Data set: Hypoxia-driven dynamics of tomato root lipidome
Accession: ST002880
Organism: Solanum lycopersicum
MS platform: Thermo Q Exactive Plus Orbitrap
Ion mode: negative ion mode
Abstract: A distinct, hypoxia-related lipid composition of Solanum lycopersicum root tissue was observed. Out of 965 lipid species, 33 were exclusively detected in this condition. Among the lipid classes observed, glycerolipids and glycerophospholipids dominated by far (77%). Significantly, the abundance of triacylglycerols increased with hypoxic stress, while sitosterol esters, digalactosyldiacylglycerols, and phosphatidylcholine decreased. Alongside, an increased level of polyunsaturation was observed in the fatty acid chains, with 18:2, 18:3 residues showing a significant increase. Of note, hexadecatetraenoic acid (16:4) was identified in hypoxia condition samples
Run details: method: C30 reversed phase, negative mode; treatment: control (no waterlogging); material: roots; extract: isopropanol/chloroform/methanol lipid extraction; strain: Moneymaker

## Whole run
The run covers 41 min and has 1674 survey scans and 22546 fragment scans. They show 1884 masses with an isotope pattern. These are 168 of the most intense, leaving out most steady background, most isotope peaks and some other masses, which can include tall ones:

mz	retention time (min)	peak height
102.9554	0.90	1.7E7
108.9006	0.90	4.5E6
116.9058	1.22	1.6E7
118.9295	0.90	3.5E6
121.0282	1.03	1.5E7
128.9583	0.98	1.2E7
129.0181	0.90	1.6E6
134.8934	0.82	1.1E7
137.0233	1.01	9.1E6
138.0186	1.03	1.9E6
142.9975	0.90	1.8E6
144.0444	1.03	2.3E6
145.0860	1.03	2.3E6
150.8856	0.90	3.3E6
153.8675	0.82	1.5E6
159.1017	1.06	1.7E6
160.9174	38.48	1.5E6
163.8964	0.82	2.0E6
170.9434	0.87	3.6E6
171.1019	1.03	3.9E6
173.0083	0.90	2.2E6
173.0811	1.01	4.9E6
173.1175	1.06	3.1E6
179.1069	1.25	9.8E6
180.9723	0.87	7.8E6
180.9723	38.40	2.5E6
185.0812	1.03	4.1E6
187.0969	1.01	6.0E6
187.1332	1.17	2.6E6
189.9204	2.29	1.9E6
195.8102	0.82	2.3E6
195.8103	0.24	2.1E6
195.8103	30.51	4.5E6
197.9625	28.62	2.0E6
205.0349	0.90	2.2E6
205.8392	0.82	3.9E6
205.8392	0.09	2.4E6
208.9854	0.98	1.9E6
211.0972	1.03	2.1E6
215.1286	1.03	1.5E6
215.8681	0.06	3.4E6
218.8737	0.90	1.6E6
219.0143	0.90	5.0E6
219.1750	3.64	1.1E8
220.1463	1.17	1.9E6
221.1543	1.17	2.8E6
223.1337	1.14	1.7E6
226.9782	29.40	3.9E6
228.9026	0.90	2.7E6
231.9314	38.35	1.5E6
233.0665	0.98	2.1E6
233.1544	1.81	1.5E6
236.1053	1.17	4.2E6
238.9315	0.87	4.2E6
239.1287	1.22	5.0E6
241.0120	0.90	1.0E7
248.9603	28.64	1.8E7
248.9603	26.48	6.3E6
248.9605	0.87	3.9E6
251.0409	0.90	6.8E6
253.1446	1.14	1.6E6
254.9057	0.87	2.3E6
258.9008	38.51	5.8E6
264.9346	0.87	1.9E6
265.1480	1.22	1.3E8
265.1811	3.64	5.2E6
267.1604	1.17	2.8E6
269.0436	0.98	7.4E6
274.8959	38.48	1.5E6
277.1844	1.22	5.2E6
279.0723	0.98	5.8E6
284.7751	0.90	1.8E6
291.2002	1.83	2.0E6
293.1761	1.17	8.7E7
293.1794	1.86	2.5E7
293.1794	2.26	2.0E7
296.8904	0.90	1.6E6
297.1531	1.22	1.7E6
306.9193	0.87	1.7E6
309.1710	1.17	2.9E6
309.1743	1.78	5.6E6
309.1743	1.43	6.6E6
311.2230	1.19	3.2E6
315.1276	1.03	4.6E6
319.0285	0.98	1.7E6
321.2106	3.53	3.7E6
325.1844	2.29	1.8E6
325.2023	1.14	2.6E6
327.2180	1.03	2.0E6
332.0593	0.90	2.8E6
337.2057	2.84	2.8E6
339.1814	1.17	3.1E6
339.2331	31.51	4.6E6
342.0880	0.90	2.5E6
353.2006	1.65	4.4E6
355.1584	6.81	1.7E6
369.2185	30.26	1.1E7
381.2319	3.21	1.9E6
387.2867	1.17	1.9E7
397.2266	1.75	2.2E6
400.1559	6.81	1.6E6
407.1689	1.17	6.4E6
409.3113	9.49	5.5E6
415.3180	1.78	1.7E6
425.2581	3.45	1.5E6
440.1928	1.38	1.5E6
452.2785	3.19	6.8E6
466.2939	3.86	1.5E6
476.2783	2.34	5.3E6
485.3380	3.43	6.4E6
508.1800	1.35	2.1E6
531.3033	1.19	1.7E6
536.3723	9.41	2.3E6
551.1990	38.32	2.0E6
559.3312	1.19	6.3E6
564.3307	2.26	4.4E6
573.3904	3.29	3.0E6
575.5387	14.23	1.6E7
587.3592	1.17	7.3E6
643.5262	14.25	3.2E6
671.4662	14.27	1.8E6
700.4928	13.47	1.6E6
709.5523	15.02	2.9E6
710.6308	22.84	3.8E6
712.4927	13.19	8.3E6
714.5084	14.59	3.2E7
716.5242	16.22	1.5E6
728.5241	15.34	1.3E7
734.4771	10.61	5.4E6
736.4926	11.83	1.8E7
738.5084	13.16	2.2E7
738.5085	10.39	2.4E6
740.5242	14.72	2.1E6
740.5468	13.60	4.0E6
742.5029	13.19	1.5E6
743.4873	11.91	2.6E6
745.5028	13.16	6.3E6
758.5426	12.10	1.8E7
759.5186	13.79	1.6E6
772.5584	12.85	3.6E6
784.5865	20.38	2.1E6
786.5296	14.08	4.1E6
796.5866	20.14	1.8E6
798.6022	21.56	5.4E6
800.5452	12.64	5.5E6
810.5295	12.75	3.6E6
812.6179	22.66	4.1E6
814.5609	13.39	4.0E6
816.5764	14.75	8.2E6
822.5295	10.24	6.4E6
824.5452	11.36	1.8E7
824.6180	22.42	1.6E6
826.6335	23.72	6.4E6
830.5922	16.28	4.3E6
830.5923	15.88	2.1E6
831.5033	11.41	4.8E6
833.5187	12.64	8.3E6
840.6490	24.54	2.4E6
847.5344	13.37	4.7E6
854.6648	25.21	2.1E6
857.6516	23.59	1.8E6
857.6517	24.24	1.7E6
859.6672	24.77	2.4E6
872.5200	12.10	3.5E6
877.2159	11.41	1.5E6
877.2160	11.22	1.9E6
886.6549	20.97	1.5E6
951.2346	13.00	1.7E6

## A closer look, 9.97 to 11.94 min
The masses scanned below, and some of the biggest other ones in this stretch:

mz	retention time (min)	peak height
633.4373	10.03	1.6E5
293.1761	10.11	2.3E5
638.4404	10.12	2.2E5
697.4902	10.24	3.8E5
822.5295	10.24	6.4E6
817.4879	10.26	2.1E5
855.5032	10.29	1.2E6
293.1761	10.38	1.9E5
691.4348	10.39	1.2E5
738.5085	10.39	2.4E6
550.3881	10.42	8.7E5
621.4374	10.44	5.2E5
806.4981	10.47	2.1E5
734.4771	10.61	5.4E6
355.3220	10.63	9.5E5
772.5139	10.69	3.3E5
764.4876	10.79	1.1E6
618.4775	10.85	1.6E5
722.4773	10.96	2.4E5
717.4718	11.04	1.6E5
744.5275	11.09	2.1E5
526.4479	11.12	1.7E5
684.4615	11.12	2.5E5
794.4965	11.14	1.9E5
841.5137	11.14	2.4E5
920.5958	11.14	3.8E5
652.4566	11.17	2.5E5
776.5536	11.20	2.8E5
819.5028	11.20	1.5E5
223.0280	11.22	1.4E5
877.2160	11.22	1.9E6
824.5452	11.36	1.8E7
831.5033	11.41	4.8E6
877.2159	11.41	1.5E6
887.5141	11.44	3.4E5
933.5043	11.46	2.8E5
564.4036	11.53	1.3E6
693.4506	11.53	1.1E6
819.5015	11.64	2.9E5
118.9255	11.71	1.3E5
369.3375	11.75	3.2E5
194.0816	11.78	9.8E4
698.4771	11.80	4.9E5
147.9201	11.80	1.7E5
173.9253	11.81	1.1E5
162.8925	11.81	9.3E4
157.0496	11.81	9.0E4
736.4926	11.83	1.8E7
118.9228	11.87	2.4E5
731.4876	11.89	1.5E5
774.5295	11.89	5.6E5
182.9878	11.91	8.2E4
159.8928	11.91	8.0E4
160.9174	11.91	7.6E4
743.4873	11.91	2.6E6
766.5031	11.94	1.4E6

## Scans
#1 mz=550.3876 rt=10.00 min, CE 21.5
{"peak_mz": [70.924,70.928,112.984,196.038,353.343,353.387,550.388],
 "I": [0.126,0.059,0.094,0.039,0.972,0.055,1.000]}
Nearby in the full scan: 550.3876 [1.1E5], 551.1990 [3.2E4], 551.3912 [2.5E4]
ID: Assigned ions: 353.343 C23H45O2-, 196.038 C5H11NO5P-. [M-H]- of LPE 23:0, C28H58NO7P (rule-based lipid annotation). The spectrum gives chain length, not branching or attachment site.

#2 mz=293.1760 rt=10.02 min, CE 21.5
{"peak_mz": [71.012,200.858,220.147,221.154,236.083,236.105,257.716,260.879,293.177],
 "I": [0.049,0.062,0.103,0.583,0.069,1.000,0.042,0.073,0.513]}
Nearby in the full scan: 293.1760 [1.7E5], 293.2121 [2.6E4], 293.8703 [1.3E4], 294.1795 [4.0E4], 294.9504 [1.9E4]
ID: Likely formula C17H26O4 ([M-H]-, ion C17H25O4-). (p = 0.98).
Structure candidates for C17H26O4 [M-H]-, most likely first:
- 0.37 CC(C)(C)C1=CC(O)(CCC(=O)O)C=C(C(C)(C)C)C1=O
- 0.04 CCOC(=O)C1=CC(O)(C(C)(C)C)C(=O)C(C(C)(C)C)=C1
- 0.04 (3,5-ditert-butyl-4-hydroxyphenyl) 3-hydroxypropanoate, CC(C)(C)c1cc(OC(=O)CCO)cc(C(C)(C)C)c1O
- 0.55 not listed

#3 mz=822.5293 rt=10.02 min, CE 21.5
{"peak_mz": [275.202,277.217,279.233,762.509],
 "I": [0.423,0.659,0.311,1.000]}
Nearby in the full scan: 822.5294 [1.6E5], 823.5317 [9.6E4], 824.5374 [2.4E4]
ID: Fragment formulas: 762.509 C43H73NO8P-, 279.233 C18H31O2-, 277.217 C18H29O2-, 275.202 C18H27O2-. Fragments are those of a phosphatidylcholine. Mass fits PC 36:6, C44H76NO8P, as [M+HCOO]-. Sum composition; the individual chains are not resolved.

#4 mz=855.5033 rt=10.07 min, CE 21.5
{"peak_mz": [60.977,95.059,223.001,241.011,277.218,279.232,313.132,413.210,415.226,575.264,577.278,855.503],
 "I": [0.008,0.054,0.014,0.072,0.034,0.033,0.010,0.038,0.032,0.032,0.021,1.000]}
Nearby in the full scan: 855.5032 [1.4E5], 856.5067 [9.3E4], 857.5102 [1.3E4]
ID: Peaks explained: 413.210 C21H34O6P-, 279.232 C18H31O2-, 277.218 C18H29O2-. The fragments point to phosphatidylinositol: PI 18:2_18:3, C45H77O13P, [M-H]-.

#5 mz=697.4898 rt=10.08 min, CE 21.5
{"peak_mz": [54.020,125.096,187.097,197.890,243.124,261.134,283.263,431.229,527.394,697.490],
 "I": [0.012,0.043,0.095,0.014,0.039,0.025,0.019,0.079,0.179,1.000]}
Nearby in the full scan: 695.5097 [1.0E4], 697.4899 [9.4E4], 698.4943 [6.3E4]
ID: Fragment formulas: 527.394 C30H55O7-, 431.229 C21H35O9-, 187.097 C9H15O4-. The ion is C39H69O10-. (p = 0.97) Likely class: Glycerolipids.

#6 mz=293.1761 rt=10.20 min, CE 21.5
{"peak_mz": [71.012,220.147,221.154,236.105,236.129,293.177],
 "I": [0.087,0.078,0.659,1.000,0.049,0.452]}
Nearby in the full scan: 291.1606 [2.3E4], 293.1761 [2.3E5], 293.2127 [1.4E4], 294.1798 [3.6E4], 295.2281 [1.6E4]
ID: The ion is C17H25O4-. (p = 1.00)

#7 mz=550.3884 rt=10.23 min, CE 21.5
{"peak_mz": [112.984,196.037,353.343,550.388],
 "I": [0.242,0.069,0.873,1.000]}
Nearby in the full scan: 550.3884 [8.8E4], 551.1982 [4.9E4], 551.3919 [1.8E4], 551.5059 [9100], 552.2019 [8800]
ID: Lipid: LPE 23:0 (C28H58NO7P, [M-H]-). Branching and the place of the chain on the backbone are not determined.

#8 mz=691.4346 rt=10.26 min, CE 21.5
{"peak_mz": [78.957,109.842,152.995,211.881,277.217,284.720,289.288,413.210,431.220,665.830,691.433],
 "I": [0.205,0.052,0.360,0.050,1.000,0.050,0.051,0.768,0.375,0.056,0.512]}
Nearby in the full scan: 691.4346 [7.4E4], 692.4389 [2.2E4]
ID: Fragments: 413.210 C21H34O6P-, 277.217 C18H29O2-. Level 3: PA 18:3_18:3 | C39H65O8P | [M-H]-. Double-bond positions are not determined.

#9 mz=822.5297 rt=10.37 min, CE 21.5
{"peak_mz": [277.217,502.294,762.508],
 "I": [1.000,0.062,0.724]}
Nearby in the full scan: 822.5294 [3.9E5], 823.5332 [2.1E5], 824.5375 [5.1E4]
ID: Fragments: 762.508 C43H73NO8P-, 277.217 C18H29O2-. PC 18:3_18:3, C44H76NO8P, [M+HCOO]-; phosphatidylcholine by its class-specific fragments.

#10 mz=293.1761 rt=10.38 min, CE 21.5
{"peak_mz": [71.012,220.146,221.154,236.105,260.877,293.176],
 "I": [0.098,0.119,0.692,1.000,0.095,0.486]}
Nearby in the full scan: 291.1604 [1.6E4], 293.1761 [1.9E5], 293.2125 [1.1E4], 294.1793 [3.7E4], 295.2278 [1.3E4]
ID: Likely formula C17H26O4 ([M-H]-, ion C17H25O4-). (p = 0.99).
Structure candidates for C17H26O4 [M-H]-, most likely first:
- 0.37 CC(C)(C)C1=CC(O)(CCC(=O)O)C=C(C(C)(C)C)C1=O
- 0.04 CCOC(=O)C1=CC(O)(C(C)(C)C)C(=O)C(C(C)(C)C)=C1
- 0.04 (3,5-ditert-butyl-4-hydroxyphenyl) 3-hydroxypropanoate, CC(C)(C)c1cc(OC(=O)CCO)cc(C(C)(C)C)c1O
- 0.55 not listed

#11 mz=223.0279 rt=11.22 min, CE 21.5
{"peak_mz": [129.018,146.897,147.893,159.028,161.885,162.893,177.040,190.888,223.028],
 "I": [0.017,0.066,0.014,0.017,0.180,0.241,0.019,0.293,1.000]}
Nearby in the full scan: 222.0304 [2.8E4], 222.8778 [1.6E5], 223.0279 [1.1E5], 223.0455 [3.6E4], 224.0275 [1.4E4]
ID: Likely inorganic or metal-containing ion. (p = 0.80) The spectrum may be mixed.

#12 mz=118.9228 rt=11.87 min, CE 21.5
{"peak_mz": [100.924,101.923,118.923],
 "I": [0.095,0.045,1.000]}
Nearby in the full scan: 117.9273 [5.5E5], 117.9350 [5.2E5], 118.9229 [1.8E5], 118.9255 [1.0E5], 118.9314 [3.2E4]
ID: Likely inorganic or metal-containing ion. A better scan would help confirm this. (p = 0.78) The spectrum may be mixed.

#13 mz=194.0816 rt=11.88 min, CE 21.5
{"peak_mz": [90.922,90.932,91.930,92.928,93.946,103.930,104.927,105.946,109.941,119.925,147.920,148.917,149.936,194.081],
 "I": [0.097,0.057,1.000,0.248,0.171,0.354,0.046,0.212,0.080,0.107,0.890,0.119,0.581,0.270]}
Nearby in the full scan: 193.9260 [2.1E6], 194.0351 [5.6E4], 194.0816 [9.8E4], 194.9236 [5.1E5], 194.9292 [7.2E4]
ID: Likely inorganic or metal-containing ion. (p = 0.80) The spectrum may be mixed.

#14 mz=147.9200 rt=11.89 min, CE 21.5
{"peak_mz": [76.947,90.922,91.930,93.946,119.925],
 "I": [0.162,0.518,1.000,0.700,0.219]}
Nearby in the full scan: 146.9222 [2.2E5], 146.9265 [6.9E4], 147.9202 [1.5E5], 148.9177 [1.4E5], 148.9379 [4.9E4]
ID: Likely inorganic or metal-containing ion. (p = 0.80)

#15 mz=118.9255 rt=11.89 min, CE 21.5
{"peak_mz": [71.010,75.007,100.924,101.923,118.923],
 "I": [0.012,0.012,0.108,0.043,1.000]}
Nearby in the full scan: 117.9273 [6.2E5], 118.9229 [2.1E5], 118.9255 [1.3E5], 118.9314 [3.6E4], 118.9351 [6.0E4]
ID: Likely inorganic or metal-containing ion. (p = 0.65) The spectrum may be mixed.

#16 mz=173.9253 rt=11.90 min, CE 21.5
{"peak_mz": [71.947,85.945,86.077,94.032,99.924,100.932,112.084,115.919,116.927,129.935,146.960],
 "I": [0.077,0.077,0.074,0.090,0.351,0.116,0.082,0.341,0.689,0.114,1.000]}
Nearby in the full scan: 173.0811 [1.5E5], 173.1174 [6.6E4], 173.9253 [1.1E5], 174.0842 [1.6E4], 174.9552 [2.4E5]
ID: Likely inorganic or metal-containing ion. (p = 0.80)

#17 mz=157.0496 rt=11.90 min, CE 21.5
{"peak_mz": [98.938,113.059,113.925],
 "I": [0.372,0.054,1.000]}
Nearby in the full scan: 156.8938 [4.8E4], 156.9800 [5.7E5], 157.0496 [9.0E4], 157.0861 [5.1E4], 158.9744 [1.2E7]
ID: Likely inorganic or metal-containing ion. (p = 0.80) The spectrum may be mixed.

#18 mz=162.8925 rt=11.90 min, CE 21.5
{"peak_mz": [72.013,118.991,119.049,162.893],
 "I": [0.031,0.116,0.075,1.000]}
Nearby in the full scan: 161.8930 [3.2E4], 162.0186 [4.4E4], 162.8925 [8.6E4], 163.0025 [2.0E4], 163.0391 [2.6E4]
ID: Likely inorganic or metal-containing ion. A better scan would help confirm this. (p = 0.78)

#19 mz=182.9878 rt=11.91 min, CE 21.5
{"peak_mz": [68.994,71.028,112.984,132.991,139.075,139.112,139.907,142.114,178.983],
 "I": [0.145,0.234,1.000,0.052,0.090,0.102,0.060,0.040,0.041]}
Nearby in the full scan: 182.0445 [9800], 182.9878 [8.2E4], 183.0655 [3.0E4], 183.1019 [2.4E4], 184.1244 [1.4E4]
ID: Likely inorganic or metal-containing ion. (p = 0.80)

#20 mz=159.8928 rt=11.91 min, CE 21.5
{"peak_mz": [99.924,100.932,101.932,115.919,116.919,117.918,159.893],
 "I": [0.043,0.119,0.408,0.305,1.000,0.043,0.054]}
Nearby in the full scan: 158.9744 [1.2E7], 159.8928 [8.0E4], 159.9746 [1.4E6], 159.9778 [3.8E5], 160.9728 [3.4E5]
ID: Likely inorganic or metal-containing ion. (p = 0.80) The spectrum may be mixed.

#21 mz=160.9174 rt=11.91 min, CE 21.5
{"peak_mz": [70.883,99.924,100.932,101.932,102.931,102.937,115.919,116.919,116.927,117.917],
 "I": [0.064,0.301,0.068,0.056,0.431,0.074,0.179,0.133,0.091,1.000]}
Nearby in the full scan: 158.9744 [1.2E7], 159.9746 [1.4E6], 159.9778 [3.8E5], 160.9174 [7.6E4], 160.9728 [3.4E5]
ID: Likely inorganic or metal-containing ion. (p = 0.80) The spectrum may be mixed.

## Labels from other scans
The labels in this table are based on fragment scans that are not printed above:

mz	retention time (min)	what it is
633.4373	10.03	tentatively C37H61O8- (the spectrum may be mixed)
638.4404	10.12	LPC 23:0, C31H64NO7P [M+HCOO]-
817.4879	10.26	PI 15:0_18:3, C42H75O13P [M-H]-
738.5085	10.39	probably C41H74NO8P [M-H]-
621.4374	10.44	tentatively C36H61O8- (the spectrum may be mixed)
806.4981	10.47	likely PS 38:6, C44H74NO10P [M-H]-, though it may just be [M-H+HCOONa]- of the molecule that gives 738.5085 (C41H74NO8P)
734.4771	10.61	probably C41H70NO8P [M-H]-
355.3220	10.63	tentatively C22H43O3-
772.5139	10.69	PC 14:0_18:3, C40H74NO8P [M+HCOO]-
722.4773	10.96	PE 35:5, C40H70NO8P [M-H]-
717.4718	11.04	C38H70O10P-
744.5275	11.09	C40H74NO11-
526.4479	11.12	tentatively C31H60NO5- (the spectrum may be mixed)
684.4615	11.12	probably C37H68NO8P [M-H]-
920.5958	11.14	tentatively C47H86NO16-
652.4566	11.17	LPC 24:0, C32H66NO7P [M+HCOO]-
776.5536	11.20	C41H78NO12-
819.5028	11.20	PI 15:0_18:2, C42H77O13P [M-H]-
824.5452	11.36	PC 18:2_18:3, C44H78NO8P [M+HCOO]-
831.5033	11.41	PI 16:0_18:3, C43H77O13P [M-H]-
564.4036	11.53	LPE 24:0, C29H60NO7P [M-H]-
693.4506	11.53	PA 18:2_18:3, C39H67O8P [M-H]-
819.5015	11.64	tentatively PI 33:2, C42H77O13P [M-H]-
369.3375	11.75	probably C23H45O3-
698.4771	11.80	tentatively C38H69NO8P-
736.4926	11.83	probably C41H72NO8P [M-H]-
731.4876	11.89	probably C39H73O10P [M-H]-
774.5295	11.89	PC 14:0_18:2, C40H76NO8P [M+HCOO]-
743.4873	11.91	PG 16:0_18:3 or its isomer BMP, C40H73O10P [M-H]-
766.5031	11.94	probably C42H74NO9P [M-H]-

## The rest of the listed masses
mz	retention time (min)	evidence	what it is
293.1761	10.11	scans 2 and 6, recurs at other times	probably C17H26O4 [M-H]- (perhaps background, or a peak's tail)
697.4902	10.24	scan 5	C39H69O10-
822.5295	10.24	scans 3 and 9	PC 36:6, C44H76NO8P [M+HCOO]-
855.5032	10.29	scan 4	PI 18:2_18:3, C45H77O13P [M-H]-
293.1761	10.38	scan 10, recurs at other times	probably C17H26O4 [M-H]- (perhaps background, or a peak's tail)
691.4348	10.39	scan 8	PA 18:3_18:3, C39H65O8P [M-H]-
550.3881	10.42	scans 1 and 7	LPE 23:0, C28H58NO7P [M-H]-
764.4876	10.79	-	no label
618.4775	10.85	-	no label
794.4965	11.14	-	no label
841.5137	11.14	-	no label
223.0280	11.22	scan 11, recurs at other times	probably an inorganic or metal-containing ion (perhaps background, or a peak's tail)
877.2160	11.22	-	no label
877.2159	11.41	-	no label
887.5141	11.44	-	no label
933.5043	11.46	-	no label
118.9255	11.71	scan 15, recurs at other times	probably an inorganic or metal-containing ion (perhaps background, or a peak's tail)
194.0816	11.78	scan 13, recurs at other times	probably an inorganic or metal-containing ion (perhaps background, or a peak's tail)
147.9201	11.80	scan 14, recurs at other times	probably an inorganic or metal-containing ion (perhaps background, or a peak's tail)
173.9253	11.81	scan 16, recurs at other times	probably an inorganic or metal-containing ion (perhaps background, or a peak's tail)
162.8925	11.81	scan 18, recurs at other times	probably an inorganic or metal-containing ion (perhaps background, or a peak's tail)
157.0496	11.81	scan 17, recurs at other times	probably an inorganic or metal-containing ion (perhaps background, or a peak's tail)
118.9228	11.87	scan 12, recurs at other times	probably an inorganic or metal-containing ion (perhaps background, or a peak's tail)
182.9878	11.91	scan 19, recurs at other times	probably an inorganic or metal-containing ion (perhaps background, or a peak's tail)
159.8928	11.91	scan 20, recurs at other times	probably an inorganic or metal-containing ion (perhaps background, or a peak's tail)
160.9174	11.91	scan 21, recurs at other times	probably an inorganic or metal-containing ion (perhaps background, or a peak's tail)